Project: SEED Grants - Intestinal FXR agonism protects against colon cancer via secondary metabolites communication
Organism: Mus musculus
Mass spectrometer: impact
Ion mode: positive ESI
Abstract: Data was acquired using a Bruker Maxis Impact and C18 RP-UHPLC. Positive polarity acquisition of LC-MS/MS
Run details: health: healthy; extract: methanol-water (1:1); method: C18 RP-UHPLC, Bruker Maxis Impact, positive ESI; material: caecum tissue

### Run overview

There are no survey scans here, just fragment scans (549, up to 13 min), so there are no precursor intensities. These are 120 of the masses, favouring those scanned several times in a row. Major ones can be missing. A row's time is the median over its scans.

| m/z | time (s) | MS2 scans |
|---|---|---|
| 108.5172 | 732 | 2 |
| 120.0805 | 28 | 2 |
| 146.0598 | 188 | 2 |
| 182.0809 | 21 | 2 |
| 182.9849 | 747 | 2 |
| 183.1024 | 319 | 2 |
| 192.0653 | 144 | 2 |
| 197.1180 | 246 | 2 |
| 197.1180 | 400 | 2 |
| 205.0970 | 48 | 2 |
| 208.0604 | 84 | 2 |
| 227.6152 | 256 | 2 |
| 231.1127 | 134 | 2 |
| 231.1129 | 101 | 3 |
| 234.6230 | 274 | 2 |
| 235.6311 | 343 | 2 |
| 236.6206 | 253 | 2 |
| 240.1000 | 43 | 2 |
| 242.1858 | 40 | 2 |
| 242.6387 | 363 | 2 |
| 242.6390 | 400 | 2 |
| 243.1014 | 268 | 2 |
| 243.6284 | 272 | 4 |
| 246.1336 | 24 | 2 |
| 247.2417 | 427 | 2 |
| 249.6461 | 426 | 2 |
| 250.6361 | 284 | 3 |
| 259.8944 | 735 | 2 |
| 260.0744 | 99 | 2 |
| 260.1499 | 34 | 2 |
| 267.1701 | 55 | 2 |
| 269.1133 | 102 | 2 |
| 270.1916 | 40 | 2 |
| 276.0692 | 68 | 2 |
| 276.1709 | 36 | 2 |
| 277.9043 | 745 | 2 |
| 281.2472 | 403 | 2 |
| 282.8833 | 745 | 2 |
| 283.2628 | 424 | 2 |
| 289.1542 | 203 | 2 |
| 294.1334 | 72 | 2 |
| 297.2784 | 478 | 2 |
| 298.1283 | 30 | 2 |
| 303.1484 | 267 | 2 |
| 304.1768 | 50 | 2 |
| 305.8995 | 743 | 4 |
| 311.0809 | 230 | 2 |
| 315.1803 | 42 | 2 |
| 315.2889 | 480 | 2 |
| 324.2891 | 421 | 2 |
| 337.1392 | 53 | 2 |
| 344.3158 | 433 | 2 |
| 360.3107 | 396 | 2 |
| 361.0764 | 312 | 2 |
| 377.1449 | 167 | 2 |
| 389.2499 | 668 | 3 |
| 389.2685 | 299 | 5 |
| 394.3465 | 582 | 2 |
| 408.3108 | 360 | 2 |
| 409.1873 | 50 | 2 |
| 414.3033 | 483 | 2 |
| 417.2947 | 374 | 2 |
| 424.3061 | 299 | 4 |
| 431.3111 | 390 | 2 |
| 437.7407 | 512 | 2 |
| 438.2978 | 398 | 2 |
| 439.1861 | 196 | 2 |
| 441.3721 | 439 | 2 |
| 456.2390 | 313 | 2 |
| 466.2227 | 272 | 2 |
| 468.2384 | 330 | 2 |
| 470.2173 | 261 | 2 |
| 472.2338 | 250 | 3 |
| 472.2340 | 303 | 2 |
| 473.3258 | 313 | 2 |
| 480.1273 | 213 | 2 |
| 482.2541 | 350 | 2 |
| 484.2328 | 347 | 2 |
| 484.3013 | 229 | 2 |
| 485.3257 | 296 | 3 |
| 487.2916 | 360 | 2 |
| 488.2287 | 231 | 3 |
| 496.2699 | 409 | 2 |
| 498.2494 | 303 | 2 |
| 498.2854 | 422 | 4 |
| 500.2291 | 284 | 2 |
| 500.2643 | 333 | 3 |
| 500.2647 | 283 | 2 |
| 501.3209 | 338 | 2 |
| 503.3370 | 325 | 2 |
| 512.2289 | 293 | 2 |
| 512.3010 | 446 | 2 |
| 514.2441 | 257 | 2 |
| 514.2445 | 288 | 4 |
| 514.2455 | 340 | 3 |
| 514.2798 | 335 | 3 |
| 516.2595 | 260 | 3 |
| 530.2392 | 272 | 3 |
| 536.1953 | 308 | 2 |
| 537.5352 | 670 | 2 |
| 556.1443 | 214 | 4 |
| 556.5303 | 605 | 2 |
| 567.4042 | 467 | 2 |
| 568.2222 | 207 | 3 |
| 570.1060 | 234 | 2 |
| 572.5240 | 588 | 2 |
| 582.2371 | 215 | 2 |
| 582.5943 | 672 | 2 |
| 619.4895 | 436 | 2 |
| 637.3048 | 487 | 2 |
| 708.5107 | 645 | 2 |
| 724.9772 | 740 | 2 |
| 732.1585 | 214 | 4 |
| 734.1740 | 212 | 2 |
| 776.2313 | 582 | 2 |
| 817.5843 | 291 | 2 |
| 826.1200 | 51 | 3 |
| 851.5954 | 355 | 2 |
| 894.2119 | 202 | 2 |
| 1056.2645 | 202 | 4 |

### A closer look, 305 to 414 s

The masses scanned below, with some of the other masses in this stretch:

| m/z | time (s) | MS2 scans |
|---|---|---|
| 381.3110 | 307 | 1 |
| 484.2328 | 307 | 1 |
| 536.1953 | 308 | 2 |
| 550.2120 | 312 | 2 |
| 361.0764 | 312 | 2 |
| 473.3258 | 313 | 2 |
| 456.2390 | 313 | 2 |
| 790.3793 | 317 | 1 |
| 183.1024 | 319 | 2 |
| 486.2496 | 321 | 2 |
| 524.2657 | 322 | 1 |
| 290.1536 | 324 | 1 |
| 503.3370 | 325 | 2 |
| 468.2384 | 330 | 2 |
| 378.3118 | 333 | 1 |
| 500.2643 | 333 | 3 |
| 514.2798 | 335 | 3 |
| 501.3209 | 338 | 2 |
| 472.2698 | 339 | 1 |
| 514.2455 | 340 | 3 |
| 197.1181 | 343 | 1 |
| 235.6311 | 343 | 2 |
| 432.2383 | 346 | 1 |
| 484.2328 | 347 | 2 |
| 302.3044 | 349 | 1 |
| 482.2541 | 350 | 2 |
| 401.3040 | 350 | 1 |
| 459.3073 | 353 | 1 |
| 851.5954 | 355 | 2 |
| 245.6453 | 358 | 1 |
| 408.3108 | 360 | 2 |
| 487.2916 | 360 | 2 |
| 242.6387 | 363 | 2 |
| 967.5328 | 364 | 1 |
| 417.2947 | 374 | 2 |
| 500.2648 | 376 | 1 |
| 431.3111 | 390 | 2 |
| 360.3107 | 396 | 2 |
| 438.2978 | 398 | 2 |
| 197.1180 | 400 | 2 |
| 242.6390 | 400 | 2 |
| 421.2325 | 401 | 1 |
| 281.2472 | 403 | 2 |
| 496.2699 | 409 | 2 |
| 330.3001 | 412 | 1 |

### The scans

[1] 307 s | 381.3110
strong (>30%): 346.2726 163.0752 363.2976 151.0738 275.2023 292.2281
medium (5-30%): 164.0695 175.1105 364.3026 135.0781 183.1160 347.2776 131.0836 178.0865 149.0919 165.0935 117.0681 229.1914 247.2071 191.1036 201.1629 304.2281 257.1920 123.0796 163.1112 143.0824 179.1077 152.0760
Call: The ion is C22H41N2O3+. This scan alone may not settle the call.

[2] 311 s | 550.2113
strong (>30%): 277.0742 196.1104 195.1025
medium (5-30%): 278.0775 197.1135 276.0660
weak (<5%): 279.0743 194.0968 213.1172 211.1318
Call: Formula C26H25F2N9O3 ([M+H]+), rings plus double bonds: 18. No structure assigned.

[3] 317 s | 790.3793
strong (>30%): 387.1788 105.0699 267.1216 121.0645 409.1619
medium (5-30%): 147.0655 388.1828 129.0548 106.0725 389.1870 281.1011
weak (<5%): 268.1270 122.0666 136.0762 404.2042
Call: Ion formula probably C44H56NO12+. Another ion of the same compound would help confirm this. (p = 0.65).
Annotated peaks: 105.0699: C8H9+ | 121.0645: C8H9O+ | 129.0548: C6H9O3+ | 147.0655: C6H11O4+ | 267.1216: C14H19O5+ | 281.1011: C14H17O6+ | 387.1788: C22H27O6+ | 409.1619: C24H25O6+

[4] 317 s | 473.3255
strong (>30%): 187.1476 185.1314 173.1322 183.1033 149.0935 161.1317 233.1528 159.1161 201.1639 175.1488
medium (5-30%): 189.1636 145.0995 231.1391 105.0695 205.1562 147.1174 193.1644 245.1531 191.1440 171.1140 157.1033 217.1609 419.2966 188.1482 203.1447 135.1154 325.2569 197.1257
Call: C29H45O5+; most likely C29H44O5 as [M+H]+. No structure assigned. (p = 0.84).
Annotated peaks: 105.0695: C8H9+ | 147.1174: C11H15+ | 159.1161: C12H15+ | 161.1317: C12H17+ | 173.1322: C13H17+ | 185.1314: C14H17+ | 187.1476: C14H19+ | 189.1636: C14H21+ | 201.1639: C15H21+ | 233.1528: C15H21O2+ | 245.1531: C16H21O2+

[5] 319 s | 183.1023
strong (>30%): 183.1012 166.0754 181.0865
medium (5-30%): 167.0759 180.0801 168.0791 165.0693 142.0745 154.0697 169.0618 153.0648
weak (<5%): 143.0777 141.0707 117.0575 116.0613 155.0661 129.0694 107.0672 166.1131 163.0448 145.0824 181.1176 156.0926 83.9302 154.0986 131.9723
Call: The ion is C10H15O3+. May be an in-source fragment.

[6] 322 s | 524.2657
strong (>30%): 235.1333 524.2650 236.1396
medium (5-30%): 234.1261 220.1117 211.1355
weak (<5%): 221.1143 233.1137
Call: Ion formula probably C30H38NO7+. This scan alone may not settle the call. (p = 0.69).
Annotated peaks: 220.1117: C16H14N+ | 235.1333: C14H19O3+ | 524.2650: C30H38NO7+ (precursor)

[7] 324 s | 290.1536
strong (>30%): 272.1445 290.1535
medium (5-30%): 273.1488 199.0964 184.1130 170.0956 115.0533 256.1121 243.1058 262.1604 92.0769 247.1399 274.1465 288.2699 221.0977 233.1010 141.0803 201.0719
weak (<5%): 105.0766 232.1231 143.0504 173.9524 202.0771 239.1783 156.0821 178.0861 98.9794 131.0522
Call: Small ions: 170.0956 C12H12N+, 115.0533 C9H7+.

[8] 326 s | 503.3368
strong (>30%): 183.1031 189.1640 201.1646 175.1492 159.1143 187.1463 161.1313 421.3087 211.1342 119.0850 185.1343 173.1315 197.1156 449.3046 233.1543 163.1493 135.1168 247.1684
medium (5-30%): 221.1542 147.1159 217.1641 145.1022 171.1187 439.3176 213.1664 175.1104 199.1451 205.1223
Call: C30H47O6+; most likely C30H46O6 as [M+H]+. No structure assigned.

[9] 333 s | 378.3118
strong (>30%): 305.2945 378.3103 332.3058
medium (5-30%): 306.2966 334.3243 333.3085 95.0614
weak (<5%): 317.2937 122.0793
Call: Precursor loses CH2O2 to 332.3058. Ranked ion formulas (unconfirmed): C22H40N3O2+, score 0.13.

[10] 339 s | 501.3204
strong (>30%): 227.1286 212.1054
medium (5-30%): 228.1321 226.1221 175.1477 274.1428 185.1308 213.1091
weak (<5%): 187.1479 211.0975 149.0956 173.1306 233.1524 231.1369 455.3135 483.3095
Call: The ion is C30H45O6+. This scan alone may not settle the call.

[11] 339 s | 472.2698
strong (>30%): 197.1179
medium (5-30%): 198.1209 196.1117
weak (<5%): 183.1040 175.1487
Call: Ion formula probably C27H38NO6+. This scan alone may not settle the call.

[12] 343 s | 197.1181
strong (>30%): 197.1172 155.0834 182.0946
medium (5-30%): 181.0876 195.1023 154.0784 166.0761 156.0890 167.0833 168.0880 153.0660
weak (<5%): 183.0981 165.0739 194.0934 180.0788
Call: The ion is C11H17O3+. May be an in-source fragment.

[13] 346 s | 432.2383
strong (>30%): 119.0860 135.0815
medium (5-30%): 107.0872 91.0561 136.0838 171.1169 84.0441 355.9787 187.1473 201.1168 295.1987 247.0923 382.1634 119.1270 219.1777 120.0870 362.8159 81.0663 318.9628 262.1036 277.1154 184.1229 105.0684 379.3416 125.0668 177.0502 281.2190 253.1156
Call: The ion is C24H34NO6+. This scan alone may not settle the call. (p = 0.98).
Annotated peaks: 84.0441: C4H6NO+ | 119.0860: C9H11+ | 171.1169: C13H15+ | 187.1473: C14H19+

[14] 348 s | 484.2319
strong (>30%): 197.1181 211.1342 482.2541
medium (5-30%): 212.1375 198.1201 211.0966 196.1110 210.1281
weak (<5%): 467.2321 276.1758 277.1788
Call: Ion formula probably C28H30N5O3+. This scan alone may not settle the call.

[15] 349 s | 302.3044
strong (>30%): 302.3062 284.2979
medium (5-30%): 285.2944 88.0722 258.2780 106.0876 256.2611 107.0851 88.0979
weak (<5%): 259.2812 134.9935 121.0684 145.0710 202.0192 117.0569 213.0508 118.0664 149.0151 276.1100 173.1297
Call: The ion is C18H40NO2+. This scan alone may not settle the call.

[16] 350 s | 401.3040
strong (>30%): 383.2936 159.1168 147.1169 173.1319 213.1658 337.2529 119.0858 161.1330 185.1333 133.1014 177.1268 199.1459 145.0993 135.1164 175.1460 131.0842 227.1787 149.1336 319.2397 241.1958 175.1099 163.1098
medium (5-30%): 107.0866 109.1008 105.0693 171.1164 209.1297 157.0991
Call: Tentatively CCOC(=O)CCC(C)C1CCC2C3C(O)C(O)C4CC(O)CCC4(C)C3CCC12C (C26H44O5, [M+H-2H2O]+). (p = 0.56). Class: Steroids and steroid derivatives.
Annotated peaks: 105.0693: C8H9+ | 109.1008: C8H13+ | 119.0858: C9H11+ | 133.1014: C10H13+ | 135.1164: C10H15+ | 147.1169: C11H15+ | 159.1168: C12H15+ | 161.1330: C12H17+ | 171.1164: C13H15+ | 173.1319: C13H17+ | 177.1268: C12H17O+ | 227.1787: C17H23+ | 337.2529: C24H33O+ | 383.2936: C26H39O2+
Ranked candidates for C26H44O5 [M+H-2H2O]+: CCOC(=O)CCC(C)C1CCC2C3C(O)C(O)C4CC(O)CCC4(C)C3CCC12C 0.56 | CC(CCC(=O)OCCO)C1CCC2C3C(O)CC4CC(O)CCC4(C)C3CCC12C 0.03 | something else 0.41

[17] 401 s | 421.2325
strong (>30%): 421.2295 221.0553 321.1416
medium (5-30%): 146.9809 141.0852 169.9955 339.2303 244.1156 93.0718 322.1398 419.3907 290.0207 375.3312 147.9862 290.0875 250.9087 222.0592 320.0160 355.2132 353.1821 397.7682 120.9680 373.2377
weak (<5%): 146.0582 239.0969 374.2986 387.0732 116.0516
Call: Tentatively Tri(butoxyethyl)phosphate, CCCCOCCOP(=O)(OCCOCCCC)OCCOCCCC (C18H39O7P, [M+Na]+). (p = 0.58). Class: Organic phosphoric acids and derivatives.
Annotated peaks: 120.9680: C2H2O4P+ | 146.9809: C2H5NaO4P+ | 221.0553: C6H15NaO5P+ | 321.1416: C12H27NaO6P+ | 421.2295: C18H39NaO7P+ (precursor)
Ranked candidates for C18H39O7P [M+Na]+: Tri(butoxyethyl)phosphate, CCCCOCCOP(=O)(OCCOCCCC)OCCOCCCC 0.61 | something else 0.39

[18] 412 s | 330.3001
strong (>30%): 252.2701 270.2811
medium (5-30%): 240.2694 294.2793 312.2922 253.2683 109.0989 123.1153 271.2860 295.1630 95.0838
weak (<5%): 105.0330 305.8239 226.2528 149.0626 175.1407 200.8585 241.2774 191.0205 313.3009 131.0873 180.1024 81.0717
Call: The ion is C19H40NO3+. This scan alone may not settle the call.

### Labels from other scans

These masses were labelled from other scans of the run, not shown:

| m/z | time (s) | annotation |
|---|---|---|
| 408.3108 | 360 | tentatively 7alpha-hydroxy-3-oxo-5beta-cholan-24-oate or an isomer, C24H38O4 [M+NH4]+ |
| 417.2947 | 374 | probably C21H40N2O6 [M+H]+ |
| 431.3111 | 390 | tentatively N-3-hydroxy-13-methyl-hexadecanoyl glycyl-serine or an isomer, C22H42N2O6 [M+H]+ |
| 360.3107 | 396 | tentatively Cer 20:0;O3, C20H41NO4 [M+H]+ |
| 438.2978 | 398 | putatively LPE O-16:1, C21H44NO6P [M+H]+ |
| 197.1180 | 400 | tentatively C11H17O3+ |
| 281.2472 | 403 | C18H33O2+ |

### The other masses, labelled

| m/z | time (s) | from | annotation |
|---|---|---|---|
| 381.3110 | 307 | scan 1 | probably C22H41N2O3+ |
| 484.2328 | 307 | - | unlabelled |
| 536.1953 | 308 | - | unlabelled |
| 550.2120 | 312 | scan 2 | probably C26H25F2N9O3 [M+H]+ |
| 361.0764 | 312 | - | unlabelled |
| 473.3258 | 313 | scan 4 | probably C29H44O5 [M+H]+ |
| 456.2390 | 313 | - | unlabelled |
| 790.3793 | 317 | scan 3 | tentatively C44H56NO12+ |
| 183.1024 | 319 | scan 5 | probably C10H15O3+ |
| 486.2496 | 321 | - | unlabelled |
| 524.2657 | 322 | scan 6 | tentatively C30H38NO7+ |
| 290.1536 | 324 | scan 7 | unlabelled |
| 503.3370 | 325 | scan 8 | probably C30H46O6 [M+H]+ |
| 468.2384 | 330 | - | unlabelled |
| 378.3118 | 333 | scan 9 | unlabelled |
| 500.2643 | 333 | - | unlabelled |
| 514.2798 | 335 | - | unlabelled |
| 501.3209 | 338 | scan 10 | probably C30H45O6+ |
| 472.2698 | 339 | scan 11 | tentatively C27H38NO6+ |
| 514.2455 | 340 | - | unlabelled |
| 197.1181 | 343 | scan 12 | probably C11H17O3+ |
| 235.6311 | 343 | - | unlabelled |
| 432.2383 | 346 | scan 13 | probably C24H34NO6+ |
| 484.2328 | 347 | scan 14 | tentatively C28H30N5O3+ |
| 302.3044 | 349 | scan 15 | probably C18H40NO2+ |
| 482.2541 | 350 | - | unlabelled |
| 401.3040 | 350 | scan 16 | tentatively CCOC(=O)CCC(C)C1CCC2C3C(O)C(O)C4CC(O)CCC4(C)C3CCC12C, C26H44O5 [M+H-2H2O]+ |
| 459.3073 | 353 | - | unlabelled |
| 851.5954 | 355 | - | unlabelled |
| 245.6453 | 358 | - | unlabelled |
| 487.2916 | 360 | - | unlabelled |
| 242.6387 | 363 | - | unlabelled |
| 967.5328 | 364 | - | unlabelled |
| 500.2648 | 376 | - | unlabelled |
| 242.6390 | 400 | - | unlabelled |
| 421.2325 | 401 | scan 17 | tentatively Tri(butoxyethyl)phosphate, C18H39O7P [M+Na]+, usually a lab contaminant |
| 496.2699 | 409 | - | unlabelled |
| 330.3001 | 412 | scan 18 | probably C19H40NO3+ |